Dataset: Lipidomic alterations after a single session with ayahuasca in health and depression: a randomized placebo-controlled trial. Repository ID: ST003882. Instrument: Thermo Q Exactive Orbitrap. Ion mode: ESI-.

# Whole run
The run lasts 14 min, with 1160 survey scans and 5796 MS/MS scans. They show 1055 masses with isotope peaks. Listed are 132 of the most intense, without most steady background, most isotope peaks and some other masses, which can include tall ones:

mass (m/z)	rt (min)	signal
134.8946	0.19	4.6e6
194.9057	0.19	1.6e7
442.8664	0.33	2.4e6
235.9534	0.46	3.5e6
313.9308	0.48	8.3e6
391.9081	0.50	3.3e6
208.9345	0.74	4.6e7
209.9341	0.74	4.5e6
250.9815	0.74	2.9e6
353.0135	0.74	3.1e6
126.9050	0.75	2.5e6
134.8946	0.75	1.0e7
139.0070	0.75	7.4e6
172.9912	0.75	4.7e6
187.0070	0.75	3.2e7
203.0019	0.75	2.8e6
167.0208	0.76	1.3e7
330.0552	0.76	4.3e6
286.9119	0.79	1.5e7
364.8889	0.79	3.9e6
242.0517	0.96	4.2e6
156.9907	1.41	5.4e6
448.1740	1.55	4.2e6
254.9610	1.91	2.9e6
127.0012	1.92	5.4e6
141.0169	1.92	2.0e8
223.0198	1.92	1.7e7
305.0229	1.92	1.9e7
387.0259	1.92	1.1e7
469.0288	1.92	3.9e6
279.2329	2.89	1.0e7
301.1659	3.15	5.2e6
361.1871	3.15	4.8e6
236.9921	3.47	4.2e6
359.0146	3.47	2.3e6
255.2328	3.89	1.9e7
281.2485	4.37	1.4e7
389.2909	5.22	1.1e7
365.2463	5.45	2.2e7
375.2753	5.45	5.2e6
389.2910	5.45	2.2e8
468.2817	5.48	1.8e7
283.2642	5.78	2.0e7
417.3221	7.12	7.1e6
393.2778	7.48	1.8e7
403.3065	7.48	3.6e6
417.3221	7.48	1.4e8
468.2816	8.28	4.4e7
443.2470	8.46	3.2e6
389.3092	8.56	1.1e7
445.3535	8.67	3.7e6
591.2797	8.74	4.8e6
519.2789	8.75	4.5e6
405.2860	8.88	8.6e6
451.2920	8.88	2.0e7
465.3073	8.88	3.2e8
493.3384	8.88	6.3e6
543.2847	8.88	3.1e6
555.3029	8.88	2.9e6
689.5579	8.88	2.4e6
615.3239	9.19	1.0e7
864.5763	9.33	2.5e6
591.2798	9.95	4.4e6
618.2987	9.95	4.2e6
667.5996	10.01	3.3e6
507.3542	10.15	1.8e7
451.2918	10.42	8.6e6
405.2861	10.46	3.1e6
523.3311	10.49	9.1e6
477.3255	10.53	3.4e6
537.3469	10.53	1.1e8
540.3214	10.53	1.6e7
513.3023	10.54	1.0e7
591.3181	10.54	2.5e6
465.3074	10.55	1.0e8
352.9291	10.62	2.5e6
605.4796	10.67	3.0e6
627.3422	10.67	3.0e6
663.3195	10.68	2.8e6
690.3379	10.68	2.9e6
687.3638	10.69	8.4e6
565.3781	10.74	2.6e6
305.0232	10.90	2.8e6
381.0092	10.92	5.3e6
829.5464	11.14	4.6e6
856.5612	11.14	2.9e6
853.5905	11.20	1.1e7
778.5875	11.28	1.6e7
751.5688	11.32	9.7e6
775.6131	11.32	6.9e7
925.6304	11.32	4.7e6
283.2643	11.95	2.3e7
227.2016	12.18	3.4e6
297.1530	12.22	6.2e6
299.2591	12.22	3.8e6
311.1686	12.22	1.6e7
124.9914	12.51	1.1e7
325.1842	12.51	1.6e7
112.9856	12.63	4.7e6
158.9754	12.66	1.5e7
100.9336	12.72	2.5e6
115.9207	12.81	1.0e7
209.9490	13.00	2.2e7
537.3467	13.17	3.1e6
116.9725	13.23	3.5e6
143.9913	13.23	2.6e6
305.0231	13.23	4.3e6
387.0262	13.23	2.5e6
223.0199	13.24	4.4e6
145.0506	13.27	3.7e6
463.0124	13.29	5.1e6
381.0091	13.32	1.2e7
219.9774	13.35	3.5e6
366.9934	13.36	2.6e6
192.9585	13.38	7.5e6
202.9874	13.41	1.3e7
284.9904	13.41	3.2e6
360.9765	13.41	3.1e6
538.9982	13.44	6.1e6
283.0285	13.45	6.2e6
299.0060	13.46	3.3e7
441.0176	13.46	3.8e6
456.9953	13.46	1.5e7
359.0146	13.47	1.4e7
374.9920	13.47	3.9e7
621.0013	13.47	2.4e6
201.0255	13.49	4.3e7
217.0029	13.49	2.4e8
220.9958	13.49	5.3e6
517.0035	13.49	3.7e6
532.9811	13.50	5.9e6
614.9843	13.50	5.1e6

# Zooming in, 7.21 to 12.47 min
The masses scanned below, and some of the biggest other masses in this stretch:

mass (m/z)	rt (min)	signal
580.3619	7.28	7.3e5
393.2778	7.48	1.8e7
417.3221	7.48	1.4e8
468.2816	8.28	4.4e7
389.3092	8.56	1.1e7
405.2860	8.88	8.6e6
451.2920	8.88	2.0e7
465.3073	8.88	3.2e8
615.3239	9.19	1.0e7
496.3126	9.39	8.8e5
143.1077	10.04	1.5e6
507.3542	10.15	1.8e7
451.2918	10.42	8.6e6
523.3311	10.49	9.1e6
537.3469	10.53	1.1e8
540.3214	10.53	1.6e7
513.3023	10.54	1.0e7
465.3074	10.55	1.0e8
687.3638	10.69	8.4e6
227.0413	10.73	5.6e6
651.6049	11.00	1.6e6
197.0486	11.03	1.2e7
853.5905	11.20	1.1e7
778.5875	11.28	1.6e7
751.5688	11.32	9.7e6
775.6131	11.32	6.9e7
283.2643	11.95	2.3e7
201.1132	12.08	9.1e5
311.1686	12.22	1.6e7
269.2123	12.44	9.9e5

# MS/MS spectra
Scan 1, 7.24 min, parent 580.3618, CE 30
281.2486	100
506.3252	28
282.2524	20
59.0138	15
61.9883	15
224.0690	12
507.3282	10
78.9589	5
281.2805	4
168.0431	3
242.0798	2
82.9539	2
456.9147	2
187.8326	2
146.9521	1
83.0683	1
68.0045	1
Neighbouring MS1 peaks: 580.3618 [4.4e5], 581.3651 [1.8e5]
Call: The ion is C28H55NO9P-. (p = 1.00).
Fragment ions:
- 506.3252: C25H49NO7P- (loss of C3H6O2)
- 281.2486: C18H33O2-
- 224.0690: C7H15NO5P-
- 78.9589: O3P-
- 59.0138: C2H3O2-

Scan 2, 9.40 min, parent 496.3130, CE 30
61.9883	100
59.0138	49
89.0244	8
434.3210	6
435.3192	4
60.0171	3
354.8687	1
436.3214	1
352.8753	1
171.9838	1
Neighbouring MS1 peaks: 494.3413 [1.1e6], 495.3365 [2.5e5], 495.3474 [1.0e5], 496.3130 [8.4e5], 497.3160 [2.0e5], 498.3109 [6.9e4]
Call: The ion is best explained as C23H46NO10-.
Fragment ions:
- 89.0244: C3H5O3-
- 59.0138: C2H3O2-

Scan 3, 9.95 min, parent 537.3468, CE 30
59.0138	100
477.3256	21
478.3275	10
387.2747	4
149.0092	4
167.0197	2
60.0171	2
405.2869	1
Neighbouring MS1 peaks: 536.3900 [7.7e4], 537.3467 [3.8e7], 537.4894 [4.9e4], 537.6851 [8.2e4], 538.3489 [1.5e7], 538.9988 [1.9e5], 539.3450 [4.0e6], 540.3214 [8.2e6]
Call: Precursor ion composition C27H53O8S-; no structure assigned.
Fragment ions:
- 477.3256: C25H49O6S- (loss of C2H4O2)
- 387.2747: C21H39O6- (loss of C6H14O2S)
- 59.0138: C2H3O2-

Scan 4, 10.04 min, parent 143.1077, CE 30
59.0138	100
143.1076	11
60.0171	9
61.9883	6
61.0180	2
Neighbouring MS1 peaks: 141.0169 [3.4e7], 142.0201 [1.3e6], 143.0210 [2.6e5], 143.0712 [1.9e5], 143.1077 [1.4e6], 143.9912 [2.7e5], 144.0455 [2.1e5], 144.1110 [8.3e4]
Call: Likely formula C8H16O2 ([M-H]-, ion C8H15O2-). (p = 0.93).
Fragment ions:
- 143.1076: C8H15O2- (precursor)
- 59.0138: C2H3O2- (loss of C6H12)
Structure candidates for C8H16O2 [M-H]-, most likely first:
- Hexyl acetate, CCCCCCOC(C)=O 0.26
- not listed 0.74

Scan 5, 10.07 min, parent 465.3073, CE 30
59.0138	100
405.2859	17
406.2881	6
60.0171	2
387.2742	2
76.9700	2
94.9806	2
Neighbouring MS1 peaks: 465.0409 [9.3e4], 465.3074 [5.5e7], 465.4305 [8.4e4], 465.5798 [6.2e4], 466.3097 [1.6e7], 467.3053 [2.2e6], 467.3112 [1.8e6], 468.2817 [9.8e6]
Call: The ion is best explained as C23H45O9-.
Fragment ions:
- 405.2859: C21H41O7- (loss of C2H4O2)
- 59.0138: C2H3O2-

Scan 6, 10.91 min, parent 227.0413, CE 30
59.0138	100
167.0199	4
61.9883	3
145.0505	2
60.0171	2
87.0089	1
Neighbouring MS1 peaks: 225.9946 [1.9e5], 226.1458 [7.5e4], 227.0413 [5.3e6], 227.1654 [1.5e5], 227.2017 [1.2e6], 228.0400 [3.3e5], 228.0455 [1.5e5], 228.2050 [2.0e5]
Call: C6H11O9- fits the precursor's mass; [M-H]- of C6H12O9. Structure not assigned.
Fragment ions:
- 59.0138: C2H3O2- (loss of C4H8O7)

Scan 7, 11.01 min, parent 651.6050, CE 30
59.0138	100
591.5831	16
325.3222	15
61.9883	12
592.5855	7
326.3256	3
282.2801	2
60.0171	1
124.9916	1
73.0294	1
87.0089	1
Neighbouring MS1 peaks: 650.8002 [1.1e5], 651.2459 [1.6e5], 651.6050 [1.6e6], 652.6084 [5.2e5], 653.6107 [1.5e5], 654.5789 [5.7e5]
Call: The ion is C40H79N2O4-. (p = 0.93).
Fragment ions:
- 591.5831: C38H75N2O2- (loss of C2H4O2)
- 325.3222: C20H41N2O-
- 59.0138: C2H3O2-

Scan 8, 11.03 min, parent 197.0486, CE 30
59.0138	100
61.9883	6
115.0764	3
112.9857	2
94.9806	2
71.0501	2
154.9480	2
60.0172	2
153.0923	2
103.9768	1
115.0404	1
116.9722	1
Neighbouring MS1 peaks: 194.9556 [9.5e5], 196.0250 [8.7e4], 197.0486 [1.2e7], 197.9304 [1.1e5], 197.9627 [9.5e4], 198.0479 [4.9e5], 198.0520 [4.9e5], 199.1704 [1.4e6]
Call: C6H13O5S- fits the precursor's mass; [M-H]- of C6H14O5S. Structure not assigned.
Fragment ions:
- 59.0138: C2H3O2- (loss of C4H10O3S)

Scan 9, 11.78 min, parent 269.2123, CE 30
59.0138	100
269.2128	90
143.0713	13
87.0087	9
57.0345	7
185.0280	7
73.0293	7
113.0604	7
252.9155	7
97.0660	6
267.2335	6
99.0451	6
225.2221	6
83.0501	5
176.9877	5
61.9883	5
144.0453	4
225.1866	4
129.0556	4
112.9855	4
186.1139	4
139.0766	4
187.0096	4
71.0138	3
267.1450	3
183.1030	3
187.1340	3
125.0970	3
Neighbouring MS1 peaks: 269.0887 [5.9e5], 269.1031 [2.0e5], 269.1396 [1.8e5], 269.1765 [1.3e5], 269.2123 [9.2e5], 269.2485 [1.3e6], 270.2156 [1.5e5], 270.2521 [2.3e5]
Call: The ion is C16H29O3-. (p = 0.95).
Fragment ions:
- 269.2128: C16H29O3- (precursor)
- 225.2221: C15H29O- (loss of CO2)
- 143.0713: C7H11O3- (loss of C9H18)
- 113.0604: C6H9O2- (loss of C10H20O)
- 99.0451: C5H7O2- (loss of C11H22O)
- 97.0660: C6H9O- (loss of C10H20O2)
- 87.0087: C3H3O3- (loss of C13H26)
- 83.0501: C5H7O- (loss of C11H22O2)
- 73.0293: C3H5O2- (loss of C13H24O)
- 59.0138: C2H3O2-
- 57.0345: C3H5O-

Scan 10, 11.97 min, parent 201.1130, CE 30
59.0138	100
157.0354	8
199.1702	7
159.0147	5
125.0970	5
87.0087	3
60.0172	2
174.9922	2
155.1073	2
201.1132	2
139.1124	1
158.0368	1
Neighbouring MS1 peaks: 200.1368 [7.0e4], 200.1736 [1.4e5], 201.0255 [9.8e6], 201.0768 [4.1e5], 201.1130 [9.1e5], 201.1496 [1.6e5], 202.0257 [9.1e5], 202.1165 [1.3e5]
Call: The ion is C10H17O4-. (p = 1.00).
Fragment ions:
- 201.1132: C10H17O4- (precursor)
- 125.0970: C8H13O- (loss of C2H4O3)
- 59.0138: C2H3O2- (loss of C8H14O2)

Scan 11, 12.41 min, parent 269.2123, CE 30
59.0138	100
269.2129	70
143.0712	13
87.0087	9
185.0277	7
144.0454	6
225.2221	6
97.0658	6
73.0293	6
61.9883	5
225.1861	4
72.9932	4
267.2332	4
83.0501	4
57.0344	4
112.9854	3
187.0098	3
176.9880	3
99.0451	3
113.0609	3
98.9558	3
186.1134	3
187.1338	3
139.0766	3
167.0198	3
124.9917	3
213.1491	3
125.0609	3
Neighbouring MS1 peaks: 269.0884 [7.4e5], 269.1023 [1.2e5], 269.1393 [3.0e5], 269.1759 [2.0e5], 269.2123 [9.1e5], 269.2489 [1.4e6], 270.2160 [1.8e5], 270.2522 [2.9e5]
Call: The ion is C16H29O3-. (p = 0.96).
Fragment ions:
- 269.2129: C16H29O3- (precursor)
- 225.2221: C15H29O- (loss of CO2)
- 143.0712: C7H11O3- (loss of C9H18)
- 97.0658: C6H9O- (loss of C10H20O2)
- 87.0087: C3H3O3- (loss of C13H26)
- 73.0293: C3H5O2- (loss of C13H24O)
- 59.0138: C2H3O2-

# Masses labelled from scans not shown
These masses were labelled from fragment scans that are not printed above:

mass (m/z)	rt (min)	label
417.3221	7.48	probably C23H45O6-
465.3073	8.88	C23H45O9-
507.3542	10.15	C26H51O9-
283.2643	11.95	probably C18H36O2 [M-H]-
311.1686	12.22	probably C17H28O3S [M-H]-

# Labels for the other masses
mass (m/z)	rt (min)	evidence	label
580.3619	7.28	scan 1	C28H55NO9P-
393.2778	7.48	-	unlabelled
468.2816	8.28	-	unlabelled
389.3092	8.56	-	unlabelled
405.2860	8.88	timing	probably [M-H]- of the molecule that gives 465.3073 (C21H42O7)
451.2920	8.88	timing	probably [M+HCOO]- of the molecule that gives 465.3073 (C21H42O7)
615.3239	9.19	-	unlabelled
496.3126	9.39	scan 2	C23H46NO10-
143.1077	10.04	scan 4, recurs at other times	probably C8H16O2 [M-H]- (perhaps background, or a peak's tail)
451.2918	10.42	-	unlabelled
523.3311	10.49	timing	probably [M+HCOO]- of the molecule that gives 537.3469 (C25H50O6S)
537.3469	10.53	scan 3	C27H53O8S-, which with 523.3311, 513.3023 and 540.3214 fits [M+CH3COO]- of C25H50O6S
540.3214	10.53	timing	probably [M+NO3]- of the molecule that gives 537.3469 (C25H50O6S)
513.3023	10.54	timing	probably [M+Cl]- of the molecule that gives 537.3469 (C25H50O6S)
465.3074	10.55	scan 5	C23H45O9-
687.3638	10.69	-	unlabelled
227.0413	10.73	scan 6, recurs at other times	probably C6H12O9 [M-H]- (perhaps background, or a peak's tail)
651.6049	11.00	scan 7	C40H79N2O4-
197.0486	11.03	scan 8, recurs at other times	probably C6H14O5S [M-H]- (perhaps background, or a peak's tail)
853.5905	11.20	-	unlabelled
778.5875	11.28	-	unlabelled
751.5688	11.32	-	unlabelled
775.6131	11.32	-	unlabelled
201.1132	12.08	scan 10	C10H17O4-
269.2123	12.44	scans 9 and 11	C16H29O3-

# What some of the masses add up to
- At 8.88 min, 3 masses probably come from one molecule, C21H42O7: 465.3073 [M+CH3COO]-, 405.2860 [M-H]- and 451.2920 [M+HCOO]-.
- At 10.53 min, 4 masses probably come from one molecule, C25H50O6S: 537.3469 [M+CH3COO]-, 523.3311 [M+HCOO]-, 513.3023 [M+Cl]- and 540.3214 [M+NO3]-.